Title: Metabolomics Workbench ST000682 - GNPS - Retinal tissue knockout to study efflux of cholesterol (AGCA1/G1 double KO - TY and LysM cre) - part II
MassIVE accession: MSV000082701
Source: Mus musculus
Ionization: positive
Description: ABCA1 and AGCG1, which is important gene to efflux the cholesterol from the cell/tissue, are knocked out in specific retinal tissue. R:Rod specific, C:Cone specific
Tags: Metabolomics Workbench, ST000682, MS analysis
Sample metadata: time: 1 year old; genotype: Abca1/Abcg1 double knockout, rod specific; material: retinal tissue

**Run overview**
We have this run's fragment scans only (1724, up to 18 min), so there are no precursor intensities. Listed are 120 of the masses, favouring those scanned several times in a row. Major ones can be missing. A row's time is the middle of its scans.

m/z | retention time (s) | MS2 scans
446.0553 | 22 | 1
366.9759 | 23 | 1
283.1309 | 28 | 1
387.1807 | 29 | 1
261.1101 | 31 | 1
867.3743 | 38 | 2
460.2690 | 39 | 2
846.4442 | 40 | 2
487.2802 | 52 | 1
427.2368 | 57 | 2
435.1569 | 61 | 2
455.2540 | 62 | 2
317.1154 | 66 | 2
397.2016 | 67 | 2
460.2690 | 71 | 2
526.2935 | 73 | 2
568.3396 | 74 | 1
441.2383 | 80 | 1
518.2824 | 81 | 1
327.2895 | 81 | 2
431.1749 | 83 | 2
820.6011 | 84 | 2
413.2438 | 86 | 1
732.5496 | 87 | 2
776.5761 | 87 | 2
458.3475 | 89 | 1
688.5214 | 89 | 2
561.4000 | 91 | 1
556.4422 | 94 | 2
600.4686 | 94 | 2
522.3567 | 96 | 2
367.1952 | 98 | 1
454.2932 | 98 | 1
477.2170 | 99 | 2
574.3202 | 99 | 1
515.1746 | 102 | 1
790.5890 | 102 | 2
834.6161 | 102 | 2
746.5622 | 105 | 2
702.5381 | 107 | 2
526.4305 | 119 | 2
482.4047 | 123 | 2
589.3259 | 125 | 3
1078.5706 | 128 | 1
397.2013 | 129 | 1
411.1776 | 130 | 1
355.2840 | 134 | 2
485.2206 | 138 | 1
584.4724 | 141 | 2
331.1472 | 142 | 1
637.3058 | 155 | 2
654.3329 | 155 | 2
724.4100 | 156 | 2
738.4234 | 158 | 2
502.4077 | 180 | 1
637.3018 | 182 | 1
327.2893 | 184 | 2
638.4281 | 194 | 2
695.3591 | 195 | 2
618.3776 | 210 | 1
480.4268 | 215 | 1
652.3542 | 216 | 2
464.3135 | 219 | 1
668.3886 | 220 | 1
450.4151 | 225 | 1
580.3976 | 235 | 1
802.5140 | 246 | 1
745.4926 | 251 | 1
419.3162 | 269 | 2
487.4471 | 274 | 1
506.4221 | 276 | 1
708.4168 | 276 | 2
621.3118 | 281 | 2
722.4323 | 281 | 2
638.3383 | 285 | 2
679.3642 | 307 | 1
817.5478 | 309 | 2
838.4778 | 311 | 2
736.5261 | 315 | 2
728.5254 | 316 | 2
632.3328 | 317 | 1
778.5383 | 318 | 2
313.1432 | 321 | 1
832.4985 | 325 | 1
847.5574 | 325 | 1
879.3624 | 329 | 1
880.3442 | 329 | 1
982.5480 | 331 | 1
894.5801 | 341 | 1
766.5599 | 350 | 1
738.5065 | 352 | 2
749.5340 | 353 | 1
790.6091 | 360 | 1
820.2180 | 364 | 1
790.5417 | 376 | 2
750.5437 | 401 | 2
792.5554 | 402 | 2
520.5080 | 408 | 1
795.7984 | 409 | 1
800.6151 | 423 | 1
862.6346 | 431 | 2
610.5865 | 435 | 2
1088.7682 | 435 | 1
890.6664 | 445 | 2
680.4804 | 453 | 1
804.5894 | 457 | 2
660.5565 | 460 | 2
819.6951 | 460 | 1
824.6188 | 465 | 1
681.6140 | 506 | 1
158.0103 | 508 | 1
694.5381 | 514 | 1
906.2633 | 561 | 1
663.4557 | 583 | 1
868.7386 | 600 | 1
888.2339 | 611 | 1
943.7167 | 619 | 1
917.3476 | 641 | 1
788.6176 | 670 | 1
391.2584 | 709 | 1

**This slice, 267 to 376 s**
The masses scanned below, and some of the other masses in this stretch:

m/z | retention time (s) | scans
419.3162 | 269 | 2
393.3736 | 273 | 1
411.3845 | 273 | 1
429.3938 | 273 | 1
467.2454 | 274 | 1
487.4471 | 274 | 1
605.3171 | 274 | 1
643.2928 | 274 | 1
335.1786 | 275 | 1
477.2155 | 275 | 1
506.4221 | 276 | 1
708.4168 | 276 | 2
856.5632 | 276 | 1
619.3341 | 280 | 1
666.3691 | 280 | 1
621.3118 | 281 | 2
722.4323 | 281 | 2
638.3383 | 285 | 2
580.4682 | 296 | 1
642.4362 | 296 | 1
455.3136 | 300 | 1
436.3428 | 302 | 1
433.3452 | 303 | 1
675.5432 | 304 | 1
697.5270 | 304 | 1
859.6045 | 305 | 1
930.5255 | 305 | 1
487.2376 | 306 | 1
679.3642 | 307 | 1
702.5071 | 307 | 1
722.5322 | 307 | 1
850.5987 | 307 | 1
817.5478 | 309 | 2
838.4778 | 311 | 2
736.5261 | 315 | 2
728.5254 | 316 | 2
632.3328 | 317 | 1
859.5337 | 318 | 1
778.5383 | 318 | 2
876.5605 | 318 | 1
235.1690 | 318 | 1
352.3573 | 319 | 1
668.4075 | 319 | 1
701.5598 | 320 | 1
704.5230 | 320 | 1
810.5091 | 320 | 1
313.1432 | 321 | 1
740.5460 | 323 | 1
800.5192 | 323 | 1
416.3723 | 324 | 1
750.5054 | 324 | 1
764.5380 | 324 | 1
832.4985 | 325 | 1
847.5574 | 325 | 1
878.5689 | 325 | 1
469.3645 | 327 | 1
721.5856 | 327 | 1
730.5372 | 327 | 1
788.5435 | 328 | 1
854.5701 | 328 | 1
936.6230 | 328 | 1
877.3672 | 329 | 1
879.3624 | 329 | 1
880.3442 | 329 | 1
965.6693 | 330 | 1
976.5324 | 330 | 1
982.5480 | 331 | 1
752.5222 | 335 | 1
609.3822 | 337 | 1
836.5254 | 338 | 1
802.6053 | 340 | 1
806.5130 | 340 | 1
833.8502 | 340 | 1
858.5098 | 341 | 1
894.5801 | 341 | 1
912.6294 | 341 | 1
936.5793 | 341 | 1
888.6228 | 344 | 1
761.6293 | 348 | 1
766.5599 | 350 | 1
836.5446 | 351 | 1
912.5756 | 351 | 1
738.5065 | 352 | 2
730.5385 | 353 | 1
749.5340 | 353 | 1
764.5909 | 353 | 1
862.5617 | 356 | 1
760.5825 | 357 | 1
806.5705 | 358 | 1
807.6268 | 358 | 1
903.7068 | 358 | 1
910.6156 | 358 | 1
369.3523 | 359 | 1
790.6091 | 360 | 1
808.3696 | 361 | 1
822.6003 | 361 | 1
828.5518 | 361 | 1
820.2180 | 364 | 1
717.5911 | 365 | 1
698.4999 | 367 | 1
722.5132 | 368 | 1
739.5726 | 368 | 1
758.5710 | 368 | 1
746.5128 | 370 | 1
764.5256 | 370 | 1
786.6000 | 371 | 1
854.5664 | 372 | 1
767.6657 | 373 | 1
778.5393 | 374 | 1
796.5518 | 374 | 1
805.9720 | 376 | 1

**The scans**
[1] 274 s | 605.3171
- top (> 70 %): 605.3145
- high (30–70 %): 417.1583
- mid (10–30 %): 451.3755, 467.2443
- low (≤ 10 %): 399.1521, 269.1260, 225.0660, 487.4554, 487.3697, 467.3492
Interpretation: Tentative composition C33H51O6P2+. This scan alone may not settle the call.

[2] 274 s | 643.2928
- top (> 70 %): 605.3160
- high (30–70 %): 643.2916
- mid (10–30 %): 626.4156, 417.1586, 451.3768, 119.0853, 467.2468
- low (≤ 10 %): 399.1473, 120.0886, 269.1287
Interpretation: Tentative composition C33H50NaO7P2+. This scan alone may not settle the call. Some main peaks are unassigned, so the spectrum may be mixed.

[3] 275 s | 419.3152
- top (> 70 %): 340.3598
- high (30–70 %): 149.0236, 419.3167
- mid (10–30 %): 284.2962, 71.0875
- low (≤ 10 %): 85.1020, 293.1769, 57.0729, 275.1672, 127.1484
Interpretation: C26H43O4+; most likely C26H42O4 as [M+H]+. No structure assigned. Some main peaks are unassigned, so the spectrum may be mixed.

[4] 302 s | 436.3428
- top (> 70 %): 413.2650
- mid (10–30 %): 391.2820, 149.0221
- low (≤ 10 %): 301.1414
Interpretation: Tentative composition C26H46NO4+. This spectrum alone may not be enough to confirm it. Some main peaks are unassigned, so the spectrum may be mixed.

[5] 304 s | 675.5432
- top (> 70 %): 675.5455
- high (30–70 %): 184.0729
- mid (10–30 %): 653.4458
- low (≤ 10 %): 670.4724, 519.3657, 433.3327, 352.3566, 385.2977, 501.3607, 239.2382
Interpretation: Lipid: SM 32:1;O2 (C37H75N2O6P, [M+H]+).
Peak formulas, by exact mass: 184.0729 = C5H15NO4P+ | 352.3566 = C23H46NO+ | 675.5455 = C37H76N2O6P+ (precursor)

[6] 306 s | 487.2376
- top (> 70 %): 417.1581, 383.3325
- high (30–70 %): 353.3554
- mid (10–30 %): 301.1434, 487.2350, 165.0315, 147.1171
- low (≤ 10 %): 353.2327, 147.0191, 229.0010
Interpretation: Tentative composition C24H41O6P2+. This scan alone may not settle the call.

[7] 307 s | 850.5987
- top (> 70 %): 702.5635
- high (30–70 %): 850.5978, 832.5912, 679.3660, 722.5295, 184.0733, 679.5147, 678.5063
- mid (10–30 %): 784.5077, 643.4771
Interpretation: Tentative composition C48H85NO9P+.

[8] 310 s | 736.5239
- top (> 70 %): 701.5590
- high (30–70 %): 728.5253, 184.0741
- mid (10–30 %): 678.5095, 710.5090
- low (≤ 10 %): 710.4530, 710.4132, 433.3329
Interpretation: Tentative composition C42H75NO7P+. This scan alone may not settle the call. Some main peaks are unassigned, so the spectrum may be mixed.

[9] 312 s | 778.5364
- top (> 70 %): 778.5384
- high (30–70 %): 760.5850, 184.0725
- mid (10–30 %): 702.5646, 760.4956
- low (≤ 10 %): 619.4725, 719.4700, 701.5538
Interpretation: Tentative composition C44H77NO8P+.

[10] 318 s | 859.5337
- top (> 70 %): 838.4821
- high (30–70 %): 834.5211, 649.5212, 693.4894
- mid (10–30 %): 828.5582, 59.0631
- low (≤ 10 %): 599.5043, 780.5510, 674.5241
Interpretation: Tentative composition C45H80O13P+.

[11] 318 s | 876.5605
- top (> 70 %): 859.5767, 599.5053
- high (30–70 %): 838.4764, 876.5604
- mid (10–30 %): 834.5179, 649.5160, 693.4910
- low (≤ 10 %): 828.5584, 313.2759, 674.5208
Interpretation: Lipid: PI 36:4 (C45H79O13P, [M+NH4]+). Only the total of carbons and double bonds is known.
Peak formulas, by exact mass: 599.5053 = C39H67O4+ | 693.4910 = C40H69O9+ | 834.5179 = C42H77NO13P+ loss of C3H6 | 876.5604 = C45H83NO13P+ (precursor)

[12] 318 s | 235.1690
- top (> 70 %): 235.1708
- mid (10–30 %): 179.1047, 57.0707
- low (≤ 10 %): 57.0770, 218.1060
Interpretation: C15H23O2+; most likely C15H22O2 as [M+H]+. No structure assigned.

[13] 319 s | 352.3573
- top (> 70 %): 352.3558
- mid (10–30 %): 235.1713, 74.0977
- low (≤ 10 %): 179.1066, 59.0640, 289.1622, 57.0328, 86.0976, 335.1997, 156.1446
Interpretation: Tentative composition C23H46NO+. This scan alone may not settle the call.

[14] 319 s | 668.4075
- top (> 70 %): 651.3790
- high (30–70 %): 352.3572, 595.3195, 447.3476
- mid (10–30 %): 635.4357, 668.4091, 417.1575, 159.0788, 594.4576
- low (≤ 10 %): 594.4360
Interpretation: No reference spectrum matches. Ranked ion formulas (unconfirmed): C41H54N3O5+ 0.22. Precursor loses NH3 to 651.3790.

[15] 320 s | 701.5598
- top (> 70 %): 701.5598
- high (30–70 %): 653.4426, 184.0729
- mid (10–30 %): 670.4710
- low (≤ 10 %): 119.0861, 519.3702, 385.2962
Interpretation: Level 3: SM 34:2;O2 | C39H77N2O6P | [M+H]+.
Peak formulas, by exact mass: 119.0861 = C9H11+ | 184.0729 = C5H15NO4P+ | 701.5598 = C39H78N2O6P+ (precursor)

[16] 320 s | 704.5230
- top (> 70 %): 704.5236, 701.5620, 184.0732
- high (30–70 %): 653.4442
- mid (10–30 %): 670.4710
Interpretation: Lipid: PC 30:1 (C38H74NO8P, [M+H]+).
Peak formulas, by exact mass: 184.0732 = C5H15NO4P+ | 704.5236 = C38H75NO8P+ (precursor)

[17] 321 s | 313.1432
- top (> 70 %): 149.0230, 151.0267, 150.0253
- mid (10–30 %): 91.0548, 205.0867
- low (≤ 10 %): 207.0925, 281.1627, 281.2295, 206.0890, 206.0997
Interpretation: Likely Benzyl butyl phthalate, CCCCOC(=O)c1ccccc1C(=O)OCc1ccccc1 or a close isomer (C19H20O4, [M+H]+). Some main peaks are unassigned, so the spectrum may be mixed.

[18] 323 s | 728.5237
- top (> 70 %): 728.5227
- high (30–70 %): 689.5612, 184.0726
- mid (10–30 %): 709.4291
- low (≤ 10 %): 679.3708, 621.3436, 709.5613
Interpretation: PC 32:3, C40H74NO8P, [M+H]+; phosphatidylcholine by its class-specific fragments.
Peak formulas, by exact mass: 184.0726 = C5H15NO4P+ | 728.5227 = C40H75NO8P+ (precursor)

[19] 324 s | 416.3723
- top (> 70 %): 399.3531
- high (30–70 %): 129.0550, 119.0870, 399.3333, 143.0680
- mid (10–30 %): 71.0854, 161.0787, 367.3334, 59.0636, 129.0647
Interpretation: Tentative composition C24H50NO4+. Some main peaks are unassigned, so the spectrum may be mixed.

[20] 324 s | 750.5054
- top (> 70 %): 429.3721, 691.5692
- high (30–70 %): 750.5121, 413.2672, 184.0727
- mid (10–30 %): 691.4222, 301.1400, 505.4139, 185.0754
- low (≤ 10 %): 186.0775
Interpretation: Tentatively the lipid PC 34:6 (C42H73NO8P, [M]+). Confidence 0.58.
Peak formulas, by exact mass: 184.0727 = C5H15NO4P+ | 301.1400 = C11H26O7P+ | 429.3721 = C29H49O2+ | 750.5121 = C42H73NO8P+ (precursor)

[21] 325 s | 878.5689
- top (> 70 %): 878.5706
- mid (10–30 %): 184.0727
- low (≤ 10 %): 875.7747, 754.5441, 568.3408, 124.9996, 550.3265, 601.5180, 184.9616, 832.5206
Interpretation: Fragments are those of a phosphatidylcholine. Mass fits PC 44:12, C52H80NO8P, as [M+H]+.
Peak formulas, by exact mass: 124.9996 = C2H6O4P+ | 184.0727 = C5H15NO4P+ | 550.3265 = C30H49NO6P+ | 601.5180 = C39H69O4+ | 754.5441 = C49H72NO5+ | 878.5706 = C52H81NO8P+ (precursor)

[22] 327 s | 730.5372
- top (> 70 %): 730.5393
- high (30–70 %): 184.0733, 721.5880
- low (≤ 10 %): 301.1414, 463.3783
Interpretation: [M+H]+ of PC 32:2, C40H76NO8P (rule-based lipid annotation).
Peak formulas, by exact mass: 184.0733 = C5H15NO4P+ | 301.1414 = C11H26O7P+ | 730.5393 = C40H77NO8P+ (precursor)

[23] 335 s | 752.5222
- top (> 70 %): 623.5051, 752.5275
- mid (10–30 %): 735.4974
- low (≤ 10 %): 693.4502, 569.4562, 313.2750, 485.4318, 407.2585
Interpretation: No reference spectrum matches. Ranked ion formulas (unconfirmed): C44H70N3O7+ 0.17. Precursor loses NH3 to 735.4974.

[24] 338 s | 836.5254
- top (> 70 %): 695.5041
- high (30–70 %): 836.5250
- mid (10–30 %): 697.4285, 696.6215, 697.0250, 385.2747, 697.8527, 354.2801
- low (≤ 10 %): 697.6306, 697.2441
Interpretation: PE 44:12, C49H74NO8P, [M+H]+; phosphatidylethanolamine by its class-specific fragments.
Peak formulas, by exact mass: 354.2801 = C24H36NO+ | 385.2747 = C25H37O3+ | 695.5041 = C47H67O4+ | 836.5250 = C49H75NO8P+ (precursor)

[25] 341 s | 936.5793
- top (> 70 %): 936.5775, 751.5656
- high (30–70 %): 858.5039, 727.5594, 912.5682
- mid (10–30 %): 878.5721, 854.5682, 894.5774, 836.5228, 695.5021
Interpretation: Tentatively the lipid PS 48:12 (C54H82NO10P, [M+H]+). Confidence 0.68.
Peak formulas, by exact mass: 836.5228 = C49H75NO8P+ | 854.5682 = C50H81NO8P+ loss of C4H2O2 | 858.5039 = C51H73NO8P+ | 878.5721 = C52H81NO8P+ loss of C2H2O2 | 894.5774 = C53H83O9P+• | 936.5775 = C54H83NO10P+ (precursor)

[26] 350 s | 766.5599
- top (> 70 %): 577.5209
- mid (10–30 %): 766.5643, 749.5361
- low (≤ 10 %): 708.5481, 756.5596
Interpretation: PG 34:1, C40H77O10P, [M+NH4]+; phosphatidylglycerol (or its isomer BMP) by its class-specific fragments.
Peak formulas, by exact mass: 577.5209 = C37H69O4+ | 749.5361 = C40H78O10P+ loss of NH3 | 766.5643 = C40H81NO10P+ (precursor)

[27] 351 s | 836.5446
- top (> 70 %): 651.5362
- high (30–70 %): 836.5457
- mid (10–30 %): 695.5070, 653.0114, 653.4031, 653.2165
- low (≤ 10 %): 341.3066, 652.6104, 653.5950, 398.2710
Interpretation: Fragments are those of a phosphatidylserine. Mass fits PS 40:6, C46H78NO10P, as [M+H]+.
Peak formulas, by exact mass: 341.3066 = C21H41O3+ | 398.2710 = C25H36NO3+ | 653.4031 = C35H60NO8P+• | 836.5457 = C46H79NO10P+ (precursor)

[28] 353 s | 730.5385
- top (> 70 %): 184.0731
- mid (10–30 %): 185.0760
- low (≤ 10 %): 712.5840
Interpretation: PC 32:2, C40H76NO8P, [M+H]+; phosphatidylcholine by its class-specific fragments.
Peak formulas, by exact mass: 184.0731 = C5H15NO4P+

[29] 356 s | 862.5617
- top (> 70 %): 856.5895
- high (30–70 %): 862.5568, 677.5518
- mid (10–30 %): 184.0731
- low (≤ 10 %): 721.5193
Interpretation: Tentative composition C48H81NO10P+.

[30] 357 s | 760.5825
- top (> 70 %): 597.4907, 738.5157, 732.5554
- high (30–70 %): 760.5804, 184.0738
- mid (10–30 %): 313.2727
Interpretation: Tentatively the lipid PC 34:1 (C42H82NO8P, [M+H]+). Confidence 0.59.
Peak formulas, by exact mass: 184.0738 = C5H15NO4P+ | 313.2727 = C19H37O3+ | 597.4907 = C39H65O4+ | 732.5554 = C40H79NO8P+ loss of C2H4 | 760.5804 = C42H83NO8P+ (precursor)

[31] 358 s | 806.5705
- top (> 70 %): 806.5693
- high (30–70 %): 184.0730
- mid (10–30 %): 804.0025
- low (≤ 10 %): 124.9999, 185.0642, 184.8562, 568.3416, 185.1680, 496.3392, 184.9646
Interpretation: [M+H]+ of PC 38:6, C46H80NO8P (rule-based lipid annotation).
Peak formulas, by exact mass: 124.9999 = C2H6O4P+ | 184.0730 = C5H15NO4P+ | 568.3416 = C30H51NO7P+ | 806.5693 = C46H81NO8P+ (precursor)

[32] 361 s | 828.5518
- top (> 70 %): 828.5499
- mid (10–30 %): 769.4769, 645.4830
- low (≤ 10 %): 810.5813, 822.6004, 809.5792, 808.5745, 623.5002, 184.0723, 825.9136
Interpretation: Appears at about the same time as scan 31, and the two masses fit one molecule, C46H80NO8P, as [M+H]+ there and [M+Na]+ here. Likely the lipid PC 38:6 (C46H80NO8P, [M+Na]+). Another ion of the same compound would help confirm this. Confidence 0.85.
Peak formulas, by exact mass: 769.4769 = C43H71NaO8P+ loss of C3H9N | 828.5499 = C46H80NNaO8P+ (precursor)

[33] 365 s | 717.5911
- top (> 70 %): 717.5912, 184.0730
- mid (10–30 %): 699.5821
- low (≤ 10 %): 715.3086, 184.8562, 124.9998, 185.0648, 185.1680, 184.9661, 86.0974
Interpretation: Level 3: SM 35:1;O2 | C40H81N2O6P | [M+H]+.
Peak formulas, by exact mass: 86.0974 = C5H12N+ | 124.9998 = C2H6O4P+ | 184.0730 = C5H15NO4P+ | 699.5821 = C40H80N2O5P+ loss of H2O | 717.5912 = C40H82N2O6P+ (precursor)

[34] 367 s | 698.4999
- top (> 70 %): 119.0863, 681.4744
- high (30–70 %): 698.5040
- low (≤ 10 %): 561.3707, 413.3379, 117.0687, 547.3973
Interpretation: Tentative composition C42H68NO7+. Confidence 0.58.
Peak formulas, by exact mass: 119.0863 = C9H11+ | 681.4744 = C42H65O7+ loss of NH3 | 698.5040 = C42H68NO7+ (precursor)
Structure candidates for C42H64O7 [M+NH4]+, most likely first: CCCCCCCCCCCCCCCCCC(=O)OCC(O)C1OC(c2ccc(C)c(C)c2)OC2COC(c3ccc(C)c(C)c3)OC21, p=0.14 | other, p=0.86

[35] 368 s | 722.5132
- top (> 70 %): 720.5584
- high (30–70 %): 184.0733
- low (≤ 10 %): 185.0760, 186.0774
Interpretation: Tentative composition C41H73NO7P+.

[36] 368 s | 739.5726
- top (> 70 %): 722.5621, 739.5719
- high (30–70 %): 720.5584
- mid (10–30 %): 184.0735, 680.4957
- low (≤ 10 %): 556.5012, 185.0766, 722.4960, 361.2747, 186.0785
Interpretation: Comes out with scan 33, and together they fit one molecule, C40H81N2O6P, as [M+H]+ there and [M+Na]+ here. The ion is then C40H81N2NaO6P+.

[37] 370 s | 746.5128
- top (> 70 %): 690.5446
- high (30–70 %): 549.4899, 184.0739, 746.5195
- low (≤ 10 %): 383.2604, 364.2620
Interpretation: Tentative composition C43H73NO7P+. This scan alone may not settle the call.

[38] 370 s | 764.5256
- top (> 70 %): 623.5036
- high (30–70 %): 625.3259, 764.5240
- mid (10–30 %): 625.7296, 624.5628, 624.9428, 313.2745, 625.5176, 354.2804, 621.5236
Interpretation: [M+H]+ of PE 38:6, C43H74NO8P (rule-based lipid annotation).
Peak formulas, by exact mass: 313.2745 = C19H37O3+ | 354.2804 = C24H36NO+ | 621.5236 = C42H69O3+ | 623.5036 = C41H67O4+ | 625.5176 = C41H69O4+ | 764.5240 = C43H75NO8P+ (precursor)

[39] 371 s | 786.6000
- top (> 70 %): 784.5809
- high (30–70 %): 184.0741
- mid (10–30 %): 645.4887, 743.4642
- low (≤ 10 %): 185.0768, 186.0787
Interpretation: Tentative composition C44H85NO8P+.

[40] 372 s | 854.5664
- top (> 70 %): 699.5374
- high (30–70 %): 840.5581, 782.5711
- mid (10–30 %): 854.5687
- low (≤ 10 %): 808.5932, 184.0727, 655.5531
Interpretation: Tentative composition C50H81NO8P+. This scan alone may not settle the call. Confidence 0.70.
Peak formulas, by exact mass: 184.0727 = C5H15NO4P+ | 840.5581 = C49H79NO8P+ loss of CH2 | 854.5687 = C50H81NO8P+ (precursor)

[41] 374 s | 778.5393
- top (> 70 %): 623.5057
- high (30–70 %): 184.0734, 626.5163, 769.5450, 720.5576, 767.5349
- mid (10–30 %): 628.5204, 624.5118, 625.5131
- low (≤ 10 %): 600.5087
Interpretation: Level 3: PC 36:6 | C44H76NO8P | [M+H]+.
Peak formulas, by exact mass: 184.0734 = C5H15NO4P+ | 600.5087 = C35H71NO4P+

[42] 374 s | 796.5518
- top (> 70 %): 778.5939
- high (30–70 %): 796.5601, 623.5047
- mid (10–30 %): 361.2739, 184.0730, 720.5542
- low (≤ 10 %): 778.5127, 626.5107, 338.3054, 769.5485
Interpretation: Tentative composition C44H79NO9P+. Another ion of the same compound would help confirm this.

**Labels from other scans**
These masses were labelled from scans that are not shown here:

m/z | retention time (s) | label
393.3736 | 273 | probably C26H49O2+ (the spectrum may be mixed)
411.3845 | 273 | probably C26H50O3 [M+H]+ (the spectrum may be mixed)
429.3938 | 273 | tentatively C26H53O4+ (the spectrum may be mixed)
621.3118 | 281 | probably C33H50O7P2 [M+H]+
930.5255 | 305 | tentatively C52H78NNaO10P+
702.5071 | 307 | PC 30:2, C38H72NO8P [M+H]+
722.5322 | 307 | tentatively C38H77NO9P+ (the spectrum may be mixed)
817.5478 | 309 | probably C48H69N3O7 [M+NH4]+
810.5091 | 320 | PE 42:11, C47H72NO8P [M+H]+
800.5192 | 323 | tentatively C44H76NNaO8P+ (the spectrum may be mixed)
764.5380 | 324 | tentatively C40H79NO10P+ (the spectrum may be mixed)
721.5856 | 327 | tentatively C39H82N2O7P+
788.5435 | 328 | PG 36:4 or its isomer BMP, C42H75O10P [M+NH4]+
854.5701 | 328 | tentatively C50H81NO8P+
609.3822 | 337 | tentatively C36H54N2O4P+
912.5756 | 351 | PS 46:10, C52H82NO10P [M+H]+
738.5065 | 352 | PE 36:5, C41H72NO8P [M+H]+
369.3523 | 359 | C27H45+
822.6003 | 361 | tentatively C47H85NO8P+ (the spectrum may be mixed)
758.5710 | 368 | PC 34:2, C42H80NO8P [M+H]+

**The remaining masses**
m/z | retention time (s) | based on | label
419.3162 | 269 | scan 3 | probably C26H42O4 [M+H]+ (the spectrum may be mixed)
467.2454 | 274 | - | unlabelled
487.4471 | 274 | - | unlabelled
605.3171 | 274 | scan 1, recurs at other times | tentatively C33H51O6P2+ (perhaps background, or a peak's tail)
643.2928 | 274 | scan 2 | tentatively C33H50NaO7P2+ (the spectrum may be mixed)
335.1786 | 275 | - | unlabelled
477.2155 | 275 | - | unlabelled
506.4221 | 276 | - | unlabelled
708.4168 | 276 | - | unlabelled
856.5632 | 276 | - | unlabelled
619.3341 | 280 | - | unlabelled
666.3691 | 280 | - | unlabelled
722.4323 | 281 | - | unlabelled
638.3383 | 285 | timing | probably [M+NH4]+ of the molecule that gives 621.3118 (C33H50O7P2)
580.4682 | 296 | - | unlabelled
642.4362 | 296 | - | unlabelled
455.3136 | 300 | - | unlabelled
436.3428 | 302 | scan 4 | tentatively C26H46NO4+ (the spectrum may be mixed)
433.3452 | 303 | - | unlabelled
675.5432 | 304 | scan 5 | SM 32:1;O2, C37H75N2O6P [M+H]+
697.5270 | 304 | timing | probably [M+Na]+ of the molecule that gives 675.5432 (SM 32:1;O2)
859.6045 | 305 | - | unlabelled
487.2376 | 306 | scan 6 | tentatively C24H41O6P2+
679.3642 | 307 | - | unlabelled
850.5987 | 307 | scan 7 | tentatively C48H85NO9P+
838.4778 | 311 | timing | probably [M+K]+ of the molecule that gives 817.5478 (C48H69N3O7)
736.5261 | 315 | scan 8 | tentatively C42H75NO7P+ (the spectrum may be mixed)
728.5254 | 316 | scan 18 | PC 32:3, C40H74NO8P [M+H]+
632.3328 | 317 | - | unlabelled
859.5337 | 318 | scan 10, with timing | probably [M+H]+ of the molecule that gives 876.5605 (PI 36:4)
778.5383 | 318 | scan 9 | tentatively C44H77NO8P+
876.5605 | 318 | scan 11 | PI 36:4, C45H79O13P [M+NH4]+
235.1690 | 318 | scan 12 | probably C15H22O2 [M+H]+
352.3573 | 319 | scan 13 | tentatively C23H46NO+
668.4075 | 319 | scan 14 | unlabelled
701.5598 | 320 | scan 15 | SM 34:2;O2, C39H77N2O6P [M+H]+
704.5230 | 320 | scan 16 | PC 30:1, C38H74NO8P [M+H]+
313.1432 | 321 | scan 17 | likely Benzyl butyl phthalate or an isomer, C19H20O4 [M+H]+ (the spectrum may be mixed), usually a lab contaminant
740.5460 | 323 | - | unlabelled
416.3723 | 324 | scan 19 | tentatively C24H50NO4+ (the spectrum may be mixed)
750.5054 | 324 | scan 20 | tentatively PC 34:6, C42H73NO8P [M]+
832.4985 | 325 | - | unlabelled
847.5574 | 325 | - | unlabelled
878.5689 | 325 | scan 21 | PC 44:12, C52H80NO8P [M+H]+
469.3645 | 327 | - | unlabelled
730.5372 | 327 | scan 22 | PC 32:2, C40H76NO8P [M+H]+
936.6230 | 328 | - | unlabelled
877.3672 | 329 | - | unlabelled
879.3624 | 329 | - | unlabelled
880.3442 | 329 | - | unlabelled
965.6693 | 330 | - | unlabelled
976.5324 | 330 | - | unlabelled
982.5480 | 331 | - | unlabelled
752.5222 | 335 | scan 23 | unlabelled
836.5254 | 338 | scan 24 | PE 44:12, C49H74NO8P [M+H]+
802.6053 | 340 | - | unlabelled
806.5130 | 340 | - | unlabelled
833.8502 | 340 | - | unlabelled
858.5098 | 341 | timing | probably [M+Na]+ of the molecule that gives 836.5254 (PE 44:12)
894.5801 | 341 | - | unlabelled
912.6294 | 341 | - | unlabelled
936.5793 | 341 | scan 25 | tentatively PS 48:12, C54H82NO10P [M+H]+
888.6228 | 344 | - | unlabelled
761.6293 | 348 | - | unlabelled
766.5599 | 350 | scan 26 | PG 34:1 or its isomer BMP, C40H77O10P [M+NH4]+
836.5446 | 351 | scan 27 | PS 40:6, C46H78NO10P [M+H]+
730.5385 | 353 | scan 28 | PC 32:2, C40H76NO8P [M+H]+
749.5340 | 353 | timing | probably [M+H]+ of the molecule that gives 766.5599 (PG 34:1 or its isomer BMP)
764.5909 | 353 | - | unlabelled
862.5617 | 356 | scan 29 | tentatively C48H81NO10P+
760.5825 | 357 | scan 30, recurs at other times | tentatively PC 34:1, C42H82NO8P [M+H]+ (perhaps background, or a peak's tail)
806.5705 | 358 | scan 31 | PC 38:6, C46H80NO8P [M+H]+
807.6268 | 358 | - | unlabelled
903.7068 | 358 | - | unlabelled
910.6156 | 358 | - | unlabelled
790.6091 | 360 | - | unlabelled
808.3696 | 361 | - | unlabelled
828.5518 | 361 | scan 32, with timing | probably [M+Na]+ of the molecule that gives 806.5705 (PC 38:6)
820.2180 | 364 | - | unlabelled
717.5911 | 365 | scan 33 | SM 35:1;O2, C40H81N2O6P [M+H]+
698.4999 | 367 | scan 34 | tentatively C42H68NO7+
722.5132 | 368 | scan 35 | tentatively C41H73NO7P+
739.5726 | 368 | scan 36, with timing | probably [M+Na]+ of the molecule that gives 717.5911 (SM 35:1;O2)
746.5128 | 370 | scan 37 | tentatively C43H73NO7P+
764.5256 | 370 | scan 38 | PE 38:6, C43H74NO8P [M+H]+
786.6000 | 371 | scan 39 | tentatively C44H85NO8P+
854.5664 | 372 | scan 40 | tentatively C50H81NO8P+
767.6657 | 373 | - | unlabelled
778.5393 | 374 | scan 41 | PC 36:6, C44H76NO8P [M+H]+
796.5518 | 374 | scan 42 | tentatively C44H79NO9P+
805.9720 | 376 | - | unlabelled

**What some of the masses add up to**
- At 281 s, 2 masses probably come from one molecule, C33H50O7P2: 621.3118 [M+H]+ and 638.3383 [M+NH4]+.
- At 304 s, 2 masses probably come from one molecule, SM 32:1;O2 (C37H75N2O6P): 675.5432 [M+H]+ and 697.5270 [M+Na]+.
- At 309 s, 2 masses probably come from one molecule, C48H69N3O7: 817.5478 [M+NH4]+ and 838.4778 [M+K]+.
- At 318 s, 2 masses probably come from one molecule, PI 36:4 (C45H79O13P): 876.5605 [M+NH4]+ and 859.5337 [M+H]+.
- At 338 s, 2 masses probably come from one molecule, PE 44:12 (C49H74NO8P): 836.5254 [M+H]+ and 858.5098 [M+Na]+.
- At 350 s, 2 masses probably come from one molecule, PG 34:1 or its isomer BMP (C40H77O10P): 766.5599 [M+NH4]+ and 749.5340 [M+H]+.
- At 358 s, 2 masses probably come from one molecule, PC 38:6 (C46H80NO8P): 806.5705 [M+H]+ and 828.5518 [M+Na]+.
- At 365 s, 2 masses probably come from one molecule, SM 35:1;O2 (C40H81N2O6P): 717.5911 [M+H]+ and 739.5726 [M+Na]+.